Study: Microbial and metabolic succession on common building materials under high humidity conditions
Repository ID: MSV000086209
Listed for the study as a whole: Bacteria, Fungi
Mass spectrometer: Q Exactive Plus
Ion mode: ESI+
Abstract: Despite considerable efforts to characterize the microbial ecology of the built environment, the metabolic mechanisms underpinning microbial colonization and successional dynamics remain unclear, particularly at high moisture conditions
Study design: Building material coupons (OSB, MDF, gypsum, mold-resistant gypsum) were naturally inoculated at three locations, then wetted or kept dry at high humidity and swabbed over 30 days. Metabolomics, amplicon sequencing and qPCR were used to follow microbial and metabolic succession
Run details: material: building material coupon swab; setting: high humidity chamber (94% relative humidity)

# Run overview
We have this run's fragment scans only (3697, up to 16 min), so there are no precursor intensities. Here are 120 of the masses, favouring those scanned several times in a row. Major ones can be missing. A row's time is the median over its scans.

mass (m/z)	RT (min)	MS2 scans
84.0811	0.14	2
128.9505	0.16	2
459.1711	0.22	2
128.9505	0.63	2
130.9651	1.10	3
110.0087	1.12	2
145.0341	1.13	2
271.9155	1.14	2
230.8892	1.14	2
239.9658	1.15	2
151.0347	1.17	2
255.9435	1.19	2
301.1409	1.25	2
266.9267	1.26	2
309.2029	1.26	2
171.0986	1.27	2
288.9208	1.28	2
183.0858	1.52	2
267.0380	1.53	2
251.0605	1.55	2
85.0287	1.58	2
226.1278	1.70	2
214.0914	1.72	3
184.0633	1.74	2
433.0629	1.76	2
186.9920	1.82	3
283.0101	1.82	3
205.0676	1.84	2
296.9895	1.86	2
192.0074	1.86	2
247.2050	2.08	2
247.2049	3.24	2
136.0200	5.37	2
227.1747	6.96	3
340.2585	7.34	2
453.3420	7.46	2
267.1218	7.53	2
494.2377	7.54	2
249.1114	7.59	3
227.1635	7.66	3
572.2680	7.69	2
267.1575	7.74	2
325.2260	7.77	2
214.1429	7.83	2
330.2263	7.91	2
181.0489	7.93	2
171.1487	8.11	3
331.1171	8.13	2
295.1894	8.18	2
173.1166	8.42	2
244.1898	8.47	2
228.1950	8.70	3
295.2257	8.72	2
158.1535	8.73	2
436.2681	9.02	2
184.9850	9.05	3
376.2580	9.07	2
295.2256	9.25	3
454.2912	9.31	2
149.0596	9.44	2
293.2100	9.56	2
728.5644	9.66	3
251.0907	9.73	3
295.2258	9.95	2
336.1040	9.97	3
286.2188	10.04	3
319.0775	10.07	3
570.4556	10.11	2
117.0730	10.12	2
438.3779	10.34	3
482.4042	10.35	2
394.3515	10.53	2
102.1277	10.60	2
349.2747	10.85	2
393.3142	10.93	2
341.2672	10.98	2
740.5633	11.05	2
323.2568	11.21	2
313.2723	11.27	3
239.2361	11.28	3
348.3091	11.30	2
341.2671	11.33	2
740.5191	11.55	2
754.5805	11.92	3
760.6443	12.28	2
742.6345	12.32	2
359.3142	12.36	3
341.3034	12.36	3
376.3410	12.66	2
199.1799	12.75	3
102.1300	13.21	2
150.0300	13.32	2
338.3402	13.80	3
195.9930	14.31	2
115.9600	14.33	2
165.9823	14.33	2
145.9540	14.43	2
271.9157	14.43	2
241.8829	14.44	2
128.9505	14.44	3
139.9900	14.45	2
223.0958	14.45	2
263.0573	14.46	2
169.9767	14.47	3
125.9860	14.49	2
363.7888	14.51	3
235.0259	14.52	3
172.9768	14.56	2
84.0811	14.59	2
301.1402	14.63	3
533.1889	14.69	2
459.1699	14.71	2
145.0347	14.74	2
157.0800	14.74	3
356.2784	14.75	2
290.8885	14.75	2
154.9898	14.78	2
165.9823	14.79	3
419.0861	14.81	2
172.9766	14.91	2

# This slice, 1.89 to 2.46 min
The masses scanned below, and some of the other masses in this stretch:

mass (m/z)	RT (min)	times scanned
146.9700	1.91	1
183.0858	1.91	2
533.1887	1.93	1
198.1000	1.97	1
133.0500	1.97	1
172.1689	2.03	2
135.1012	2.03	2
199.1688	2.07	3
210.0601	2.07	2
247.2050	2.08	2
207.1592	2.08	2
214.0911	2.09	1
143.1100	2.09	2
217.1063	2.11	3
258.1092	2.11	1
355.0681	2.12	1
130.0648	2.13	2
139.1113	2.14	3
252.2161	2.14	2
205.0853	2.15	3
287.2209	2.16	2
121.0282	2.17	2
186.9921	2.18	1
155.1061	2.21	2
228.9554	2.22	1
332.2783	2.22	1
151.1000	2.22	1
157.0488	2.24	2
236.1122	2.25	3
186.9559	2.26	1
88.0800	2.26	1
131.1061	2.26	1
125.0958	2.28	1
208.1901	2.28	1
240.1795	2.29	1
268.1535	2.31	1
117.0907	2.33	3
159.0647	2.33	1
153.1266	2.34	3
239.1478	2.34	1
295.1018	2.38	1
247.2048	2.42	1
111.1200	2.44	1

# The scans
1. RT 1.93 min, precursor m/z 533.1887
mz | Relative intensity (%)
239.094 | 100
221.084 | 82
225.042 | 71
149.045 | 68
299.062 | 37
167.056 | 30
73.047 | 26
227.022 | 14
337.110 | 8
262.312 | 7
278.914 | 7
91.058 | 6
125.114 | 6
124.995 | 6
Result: Reads as siloxane background ion.

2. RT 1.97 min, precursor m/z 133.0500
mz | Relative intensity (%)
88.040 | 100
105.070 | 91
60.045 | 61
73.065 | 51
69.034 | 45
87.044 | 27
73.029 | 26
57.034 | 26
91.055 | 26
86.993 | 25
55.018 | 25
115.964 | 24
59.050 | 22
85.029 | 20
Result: Neutral losses: CH2O2 to 87.044, C2H4O2 to 73.029, CH2O2 + H2O to 69.034, C2H2O3 to 59.050. Small ions: 88.040 C3H6NO2+, 87.044 C4H7O2+, 73.065 C4H9O+, 69.034 C4H5O+, 60.045 C2H6NO+.

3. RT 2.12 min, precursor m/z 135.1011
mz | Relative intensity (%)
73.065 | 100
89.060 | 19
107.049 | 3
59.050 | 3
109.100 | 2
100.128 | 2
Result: Neutral losses: C2H6O to 89.060. Assigned product ions: 89.060 C4H9O2+, 73.065 C4H9O+. [M+H]+ of C6H14O3, probably 2-(2-Ethoxyethoxy)ethanol, CCOCCOCCO. Class: Organooxygen compounds.
Structure candidates for C6H14O3 [M+H]+, most likely first:
2-(2-Ethoxyethoxy)ethanol, CCOCCOCCO: 0.80
something else: 0.20

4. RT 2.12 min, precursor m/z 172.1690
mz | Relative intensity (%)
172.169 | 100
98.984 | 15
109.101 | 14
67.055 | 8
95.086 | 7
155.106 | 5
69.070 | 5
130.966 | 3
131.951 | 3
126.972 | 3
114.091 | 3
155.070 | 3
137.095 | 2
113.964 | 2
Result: Fragments: 109.101 C8H13+, 95.086 C7H11+, 67.055 C5H7+. Ion formula C10H22NO+; adduct and structure open.

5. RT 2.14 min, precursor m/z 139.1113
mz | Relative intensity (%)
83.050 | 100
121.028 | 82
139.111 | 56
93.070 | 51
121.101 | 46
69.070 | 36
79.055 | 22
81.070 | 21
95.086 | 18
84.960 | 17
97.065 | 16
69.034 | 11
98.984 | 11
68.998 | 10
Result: Neutral losses: H2O to 121.101, C3H6 to 97.065, C2H6O to 93.070, C4H8 to 83.050. Fragment formulas: 121.101 C9H13+, 93.070 C7H9+, 83.050 C5H7O+, 81.070 C6H9+, 79.055 C6H7+, 69.070 C5H9+. C9H15O+; most likely C9H14O as [M+H]+. No structure assigned.
Structure candidates for C9H14O [M+H]+, most likely first:
Isophorone, CC1=CC(=O)CC(C)(C)C1: 0.04
7-methylocta-1,6-dien-3-one, C=CC(=O)CCC=C(C)C: 0.04
Trans,cis-2,6-Nonadienal, CCC=CCCC=CC=O: 0.03
something else: 0.89

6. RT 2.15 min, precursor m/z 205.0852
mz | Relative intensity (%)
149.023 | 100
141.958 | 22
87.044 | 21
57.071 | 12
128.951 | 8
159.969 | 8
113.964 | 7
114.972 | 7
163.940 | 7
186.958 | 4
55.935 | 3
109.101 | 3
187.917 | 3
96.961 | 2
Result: Neutral losses: C4H8 to 149.023. [M+H-H2O]+ of C12H14O4, probably Monobutyl phthalate, CCCCOC(=O)c1ccccc1C(=O)O. Class: Benzene and substituted derivatives.
Structure candidates for C12H14O4 [M+H-H2O]+, most likely first:
Monobutyl phthalate, CCCCOC(=O)c1ccccc1C(=O)O: 0.76
something else: 0.24

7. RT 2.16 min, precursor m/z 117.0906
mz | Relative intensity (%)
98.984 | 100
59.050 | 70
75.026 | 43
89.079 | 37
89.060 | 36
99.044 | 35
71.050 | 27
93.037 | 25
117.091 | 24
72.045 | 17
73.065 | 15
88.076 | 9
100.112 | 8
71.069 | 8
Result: Neutral losses: C2H4 to 89.060, C2H6O to 71.050. Best ion formula, uncertain: C6H13O2+. Much of the strong signal is not assigned to this ion.

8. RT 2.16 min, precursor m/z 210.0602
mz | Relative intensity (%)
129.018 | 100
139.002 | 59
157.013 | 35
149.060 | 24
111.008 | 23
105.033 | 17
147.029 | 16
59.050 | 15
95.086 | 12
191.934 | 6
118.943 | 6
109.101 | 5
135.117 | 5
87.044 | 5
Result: [M+NH4]+ of C6H8O7, probably Citric acid, O=C(O)CC(O)(CC(=O)O)C(=O)O. Class: Carboxylic acids and derivatives.
Structure candidates for C6H8O7 [M+NH4]+, most likely first:
Citric acid, O=C(O)CC(O)(CC(=O)O)C(=O)O: 0.83
something else: 0.17

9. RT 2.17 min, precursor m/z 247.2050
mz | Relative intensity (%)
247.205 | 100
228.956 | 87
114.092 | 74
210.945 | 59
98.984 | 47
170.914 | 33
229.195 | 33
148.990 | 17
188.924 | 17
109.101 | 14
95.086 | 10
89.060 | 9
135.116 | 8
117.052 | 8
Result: Neutral losses: H2O to 229.195. Small ions: 135.116 C10H15+, 109.101 C8H13+, 95.086 C7H11+.

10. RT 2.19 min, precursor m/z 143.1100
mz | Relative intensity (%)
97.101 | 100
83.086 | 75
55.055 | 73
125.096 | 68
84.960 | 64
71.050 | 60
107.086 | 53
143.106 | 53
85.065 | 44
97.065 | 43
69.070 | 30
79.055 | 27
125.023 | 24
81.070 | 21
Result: Unassigned.

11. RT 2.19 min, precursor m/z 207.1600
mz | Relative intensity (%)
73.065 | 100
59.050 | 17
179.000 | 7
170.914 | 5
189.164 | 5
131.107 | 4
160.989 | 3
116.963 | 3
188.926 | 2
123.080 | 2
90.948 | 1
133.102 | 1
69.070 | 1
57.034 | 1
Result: Small ions: 73.065 C4H9O+, 59.050 C3H7O+.

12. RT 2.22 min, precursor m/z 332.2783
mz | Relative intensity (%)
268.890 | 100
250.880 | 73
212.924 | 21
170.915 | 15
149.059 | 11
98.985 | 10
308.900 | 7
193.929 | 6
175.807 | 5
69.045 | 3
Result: Best ion formula, uncertain: C18H38NO4+. A better scan would help confirm this. Much of the strong signal is not assigned to this ion.

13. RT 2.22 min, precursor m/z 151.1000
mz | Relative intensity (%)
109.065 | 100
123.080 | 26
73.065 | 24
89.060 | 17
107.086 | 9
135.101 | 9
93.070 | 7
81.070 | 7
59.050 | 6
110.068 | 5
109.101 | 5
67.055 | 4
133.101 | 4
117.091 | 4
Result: Small ions: 123.080 C8H11O+, 109.065 C7H9O+, 107.086 C8H11+, 93.070 C7H9+, 81.070 C6H9+.

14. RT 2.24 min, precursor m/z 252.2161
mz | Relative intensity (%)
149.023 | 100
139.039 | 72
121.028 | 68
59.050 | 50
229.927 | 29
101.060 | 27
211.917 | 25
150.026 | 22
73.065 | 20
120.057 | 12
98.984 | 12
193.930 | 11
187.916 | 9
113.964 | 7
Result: Not annotated.

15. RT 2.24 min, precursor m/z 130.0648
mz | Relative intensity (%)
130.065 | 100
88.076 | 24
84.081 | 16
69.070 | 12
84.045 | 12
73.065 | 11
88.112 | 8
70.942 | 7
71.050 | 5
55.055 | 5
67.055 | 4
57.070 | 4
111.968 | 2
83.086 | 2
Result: Small ions: 73.065 C4H9O+, 71.050 C4H7O+, 69.070 C5H9+, 67.055 C5H7+, 55.055 C4H7+.

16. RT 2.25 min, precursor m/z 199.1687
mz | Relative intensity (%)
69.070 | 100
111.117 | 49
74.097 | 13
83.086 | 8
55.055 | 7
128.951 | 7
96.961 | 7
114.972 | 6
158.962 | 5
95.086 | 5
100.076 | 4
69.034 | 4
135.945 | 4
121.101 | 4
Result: Fragment formulas: 111.117 C8H15+, 95.086 C7H11+, 83.086 C6H11+, 69.070 C5H9+, 69.034 C4H5O+, 55.055 C4H7+. C12H23O2+; most likely C12H22O2 as [M+H]+. No structure assigned.

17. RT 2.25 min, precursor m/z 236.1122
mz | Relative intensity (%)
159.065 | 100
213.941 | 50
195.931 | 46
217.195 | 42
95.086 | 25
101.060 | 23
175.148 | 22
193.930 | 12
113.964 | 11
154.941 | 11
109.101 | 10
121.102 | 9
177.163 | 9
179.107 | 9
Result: Best ion formula, uncertain: C9H18NO6+.

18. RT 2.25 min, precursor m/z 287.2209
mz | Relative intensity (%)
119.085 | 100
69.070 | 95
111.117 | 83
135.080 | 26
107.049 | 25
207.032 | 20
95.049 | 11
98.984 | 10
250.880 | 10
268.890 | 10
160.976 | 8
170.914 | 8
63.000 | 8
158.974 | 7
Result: [M+H]+ of C16H30O4, probably 2,2,4-Trimethyl-1,3-pentadienol diisobutyrate, CC(C)C(=O)OCC(C)(C)C(OC(=O)C(C)C)C(C)C.
Structure candidates for C16H30O4 [M+H]+, most likely first:
2,2,4-Trimethyl-1,3-pentadienol diisobutyrate, CC(C)C(=O)OCC(C)(C)C(OC(=O)C(C)C)C(C)C: 0.78
something else: 0.22

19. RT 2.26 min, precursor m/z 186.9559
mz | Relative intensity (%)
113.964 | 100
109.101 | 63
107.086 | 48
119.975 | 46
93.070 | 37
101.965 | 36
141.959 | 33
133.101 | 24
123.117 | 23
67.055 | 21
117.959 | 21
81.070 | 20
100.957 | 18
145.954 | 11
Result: Reads as inorganic or metal-containing ion.

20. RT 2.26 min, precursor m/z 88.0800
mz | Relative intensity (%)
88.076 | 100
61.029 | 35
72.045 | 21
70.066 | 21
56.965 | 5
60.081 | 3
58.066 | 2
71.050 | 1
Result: Unassigned.

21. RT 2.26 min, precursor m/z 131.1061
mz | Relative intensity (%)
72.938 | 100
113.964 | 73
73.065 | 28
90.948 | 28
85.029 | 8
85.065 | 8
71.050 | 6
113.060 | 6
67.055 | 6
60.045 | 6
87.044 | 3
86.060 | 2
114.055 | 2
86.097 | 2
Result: C7H15O2+; most likely C7H14O2 as [M+H]+. No structure assigned. Much of the strong signal is not assigned to this ion.

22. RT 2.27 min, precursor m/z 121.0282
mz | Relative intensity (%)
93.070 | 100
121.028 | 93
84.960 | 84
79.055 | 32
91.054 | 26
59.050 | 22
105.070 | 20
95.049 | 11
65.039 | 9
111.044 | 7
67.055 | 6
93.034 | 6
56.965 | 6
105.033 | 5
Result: Best ion formula, uncertain: C7H5O2+. A better scan would help confirm this. Much of the strong signal is not assigned to this ion.

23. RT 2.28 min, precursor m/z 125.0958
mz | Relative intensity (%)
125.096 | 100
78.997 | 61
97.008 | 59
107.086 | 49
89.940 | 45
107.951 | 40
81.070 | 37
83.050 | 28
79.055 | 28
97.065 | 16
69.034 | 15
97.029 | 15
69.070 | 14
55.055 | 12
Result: Neutral losses: H2O to 107.086, C2H4 to 97.065, C3H6 to 83.050, C2H6O to 79.055. Ion formula C8H13O+; adduct and structure open. A better scan would help confirm this.

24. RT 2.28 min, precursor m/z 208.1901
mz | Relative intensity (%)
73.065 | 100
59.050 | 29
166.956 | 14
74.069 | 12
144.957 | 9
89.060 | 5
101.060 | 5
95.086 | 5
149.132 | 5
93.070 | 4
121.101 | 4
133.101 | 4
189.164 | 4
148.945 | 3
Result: C10H26NO3+; most likely C10H22O3 as [M+NH4]+. No structure assigned. Class: Organooxygen compounds.

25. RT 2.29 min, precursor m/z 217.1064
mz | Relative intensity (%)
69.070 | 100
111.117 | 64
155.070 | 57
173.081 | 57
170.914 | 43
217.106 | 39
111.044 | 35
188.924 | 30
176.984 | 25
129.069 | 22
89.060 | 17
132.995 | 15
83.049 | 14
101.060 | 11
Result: C10H17O5+; most likely C10H16O5 as [M+H]+. No structure assigned.

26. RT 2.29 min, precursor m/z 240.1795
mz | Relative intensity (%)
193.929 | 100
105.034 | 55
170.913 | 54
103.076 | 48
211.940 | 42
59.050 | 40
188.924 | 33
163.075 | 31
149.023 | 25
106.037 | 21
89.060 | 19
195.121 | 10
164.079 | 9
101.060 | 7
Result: Peaks explained: 103.076 C5H11O2+, 101.060 C5H9O2+, 89.060 C4H9O2+, 59.050 C3H7O+. Ion formula C10H26NO5+; adduct and structure open. Much of the strong signal is not assigned to this ion.

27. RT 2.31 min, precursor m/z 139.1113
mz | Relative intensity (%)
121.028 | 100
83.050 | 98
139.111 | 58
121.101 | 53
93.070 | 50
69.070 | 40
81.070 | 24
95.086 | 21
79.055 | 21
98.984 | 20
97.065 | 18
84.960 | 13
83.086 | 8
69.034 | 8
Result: Neutral losses: H2O to 121.101, C3H6 to 97.065, C2H6O to 93.070, C4H8 to 83.050. C9H15O+; most likely C9H14O as [M+H]+. No structure assigned.
Structure candidates for C9H14O [M+H]+, most likely first:
Isophorone, CC1=CC(=O)CC(C)(C)C1: 0.04
7-methylocta-1,6-dien-3-one, C=CC(=O)CCC=C(C)C: 0.04
Trans,cis-2,6-Nonadienal, CCC=CCCC=CC=O: 0.03
something else: 0.89

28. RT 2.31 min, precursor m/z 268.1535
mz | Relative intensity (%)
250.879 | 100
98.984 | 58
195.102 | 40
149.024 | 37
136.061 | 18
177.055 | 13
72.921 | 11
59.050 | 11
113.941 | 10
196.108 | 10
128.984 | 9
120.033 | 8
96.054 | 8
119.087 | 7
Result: Best ion formula, uncertain: C14H22NO4+. A better scan would help confirm this. Much of the strong signal is not assigned to this ion.

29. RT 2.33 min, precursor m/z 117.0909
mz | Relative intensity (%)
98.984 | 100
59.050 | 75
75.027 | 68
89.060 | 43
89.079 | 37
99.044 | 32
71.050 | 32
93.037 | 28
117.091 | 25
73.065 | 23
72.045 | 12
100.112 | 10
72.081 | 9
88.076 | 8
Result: Neutral losses: C2H4 to 89.060, C2H6O to 71.050. Best ion formula, uncertain: C6H13O2+. Much of the strong signal is not assigned to this ion.

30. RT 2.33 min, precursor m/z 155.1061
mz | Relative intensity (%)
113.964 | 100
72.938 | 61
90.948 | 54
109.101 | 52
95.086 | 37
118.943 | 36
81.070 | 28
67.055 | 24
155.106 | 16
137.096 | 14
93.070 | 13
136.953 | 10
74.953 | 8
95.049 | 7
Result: Neutral losses: H2O to 137.096, CH2O2 to 109.101, C2H4O2 to 95.086. C9H15O2+; most likely C9H14O2 as [M+H]+. No structure assigned. Much of the strong signal is not assigned to this ion.

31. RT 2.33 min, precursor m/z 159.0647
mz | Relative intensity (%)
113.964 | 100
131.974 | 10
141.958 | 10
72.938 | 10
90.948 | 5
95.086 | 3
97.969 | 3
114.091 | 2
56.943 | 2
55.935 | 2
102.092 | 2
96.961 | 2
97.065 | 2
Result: Reads as inorganic or metal-containing ion.

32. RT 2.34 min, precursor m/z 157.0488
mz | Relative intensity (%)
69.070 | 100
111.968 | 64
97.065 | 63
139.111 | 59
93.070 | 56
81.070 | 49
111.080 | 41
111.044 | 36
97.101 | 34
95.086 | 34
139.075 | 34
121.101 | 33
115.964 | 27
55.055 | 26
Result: Neutral losses: CH2O2 to 111.044. Ion formula C7H9O4+; adduct and structure open. A better scan would help confirm this.

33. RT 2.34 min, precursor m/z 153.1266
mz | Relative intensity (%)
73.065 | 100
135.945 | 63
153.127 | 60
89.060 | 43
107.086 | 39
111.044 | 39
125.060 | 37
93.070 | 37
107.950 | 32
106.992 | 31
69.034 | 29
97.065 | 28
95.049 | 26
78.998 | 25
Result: Neutral losses: C2H6O to 107.086, C4H8 to 97.065. Peaks explained: 107.086 C8H11+, 73.065 C4H9O+. C10H17O+; most likely C10H16O as [M+H]+. No structure assigned.
Structure candidates for C10H16O [M+H]+, most likely first:
Pinocarveol, C=C1C(O)CC2CC1C2(C)C: 0.04
Pulegone, CC(C)=C1CCC(C)CC1=O: 0.04
Myrtenol, CC1(C)C2CC=C(CO)C1C2: 0.03
Fenchone, CC12CCC(C1)C(C)(C)C2=O: 0.03
something else: 0.86

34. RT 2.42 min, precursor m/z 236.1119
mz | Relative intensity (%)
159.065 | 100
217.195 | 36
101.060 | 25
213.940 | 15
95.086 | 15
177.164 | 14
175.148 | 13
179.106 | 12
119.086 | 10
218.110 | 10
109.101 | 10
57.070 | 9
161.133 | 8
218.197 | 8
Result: [M+NH4]+ of C9H14O6; best candidate, uncertain: triacetin, CC(=O)OCC(COC(C)=O)OC(C)=O.
Structure candidates for C9H14O6 [M+NH4]+, most likely first:
triacetin, CC(=O)OCC(COC(C)=O)OC(C)=O: 0.51
1,1-diacetyloxypropan-2-yl acetate, CC(=O)OC(C)C(OC(C)=O)OC(C)=O: 0.15
something else: 0.34

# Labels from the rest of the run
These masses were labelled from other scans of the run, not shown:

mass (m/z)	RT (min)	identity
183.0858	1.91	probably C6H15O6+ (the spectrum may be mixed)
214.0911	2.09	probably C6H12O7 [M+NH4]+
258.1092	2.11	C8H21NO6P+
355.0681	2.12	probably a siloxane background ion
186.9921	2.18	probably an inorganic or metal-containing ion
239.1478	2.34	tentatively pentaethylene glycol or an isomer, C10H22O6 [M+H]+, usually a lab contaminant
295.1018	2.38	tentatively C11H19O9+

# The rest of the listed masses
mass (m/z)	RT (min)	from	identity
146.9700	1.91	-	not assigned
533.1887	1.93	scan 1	probably a siloxane background ion
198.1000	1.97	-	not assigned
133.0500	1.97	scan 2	not assigned
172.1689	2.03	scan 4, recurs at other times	probably C10H22NO+ (perhaps background, or a peak's tail)
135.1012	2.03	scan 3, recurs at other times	likely 2-(2-Ethoxyethoxy)ethanol, C6H14O3 [M+H]+, usually a lab contaminant (perhaps background, or a peak's tail)
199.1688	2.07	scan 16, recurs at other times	probably C12H22O2 [M+H]+ (perhaps background, or a peak's tail)
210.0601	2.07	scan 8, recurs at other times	likely Citric acid, C6H8O7 [M+NH4]+ (perhaps background, or a peak's tail)
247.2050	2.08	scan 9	not assigned
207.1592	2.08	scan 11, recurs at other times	not assigned (perhaps background, or a peak's tail)
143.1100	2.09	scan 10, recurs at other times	not assigned (perhaps background, or a peak's tail)
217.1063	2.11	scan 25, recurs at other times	probably C10H16O5 [M+H]+ (perhaps background, or a peak's tail)
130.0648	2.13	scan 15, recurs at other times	not assigned (perhaps background, or a peak's tail)
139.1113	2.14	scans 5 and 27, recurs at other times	probably C9H14O [M+H]+ (perhaps background, or a peak's tail)
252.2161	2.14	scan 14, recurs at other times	not assigned (perhaps background, or a peak's tail)
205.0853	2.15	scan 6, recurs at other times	likely Monobutyl phthalate, C12H14O4 [M+H-H2O]+, usually a lab contaminant (perhaps background, or a peak's tail)
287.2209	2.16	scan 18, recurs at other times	likely 2,2,4-Trimethyl-1,3-pentadienol diisobutyrate, C16H30O4 [M+H]+, usually a lab contaminant (perhaps background, or a peak's tail)
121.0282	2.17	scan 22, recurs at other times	tentatively C7H5O2+ (the spectrum may be mixed) (perhaps background, or a peak's tail)
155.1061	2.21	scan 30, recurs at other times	probably C9H14O2 [M+H]+ (the spectrum may be mixed) (perhaps background, or a peak's tail)
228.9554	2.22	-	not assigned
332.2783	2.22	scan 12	tentatively C18H38NO4+ (the spectrum may be mixed)
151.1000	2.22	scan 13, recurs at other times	not assigned (perhaps background, or a peak's tail)
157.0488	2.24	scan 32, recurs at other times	probably C7H9O4+ (perhaps background, or a peak's tail)
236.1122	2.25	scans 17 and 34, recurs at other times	tentatively triacetin, C9H14O6 [M+NH4]+ (perhaps background, or a peak's tail)
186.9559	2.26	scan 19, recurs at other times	probably an inorganic or metal-containing ion (perhaps background, or a peak's tail)
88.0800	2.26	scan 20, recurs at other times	not assigned (perhaps background, or a peak's tail)
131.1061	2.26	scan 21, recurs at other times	probably C7H14O2 [M+H]+ (the spectrum may be mixed) (perhaps background, or a peak's tail)
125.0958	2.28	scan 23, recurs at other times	probably C8H13O+ (perhaps background, or a peak's tail)
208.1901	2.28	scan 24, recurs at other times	probably C10H22O3 [M+NH4]+ (perhaps background, or a peak's tail)
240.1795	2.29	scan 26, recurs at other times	probably C10H26NO5+ (the spectrum may be mixed) (perhaps background, or a peak's tail)
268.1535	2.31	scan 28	tentatively C14H22NO4+ (the spectrum may be mixed)
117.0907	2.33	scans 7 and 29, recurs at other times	tentatively C6H13O2+ (the spectrum may be mixed) (perhaps background, or a peak's tail)
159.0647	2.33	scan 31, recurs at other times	probably an inorganic or metal-containing ion (perhaps background, or a peak's tail)
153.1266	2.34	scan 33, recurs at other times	probably C10H16O [M+H]+ (perhaps background, or a peak's tail)
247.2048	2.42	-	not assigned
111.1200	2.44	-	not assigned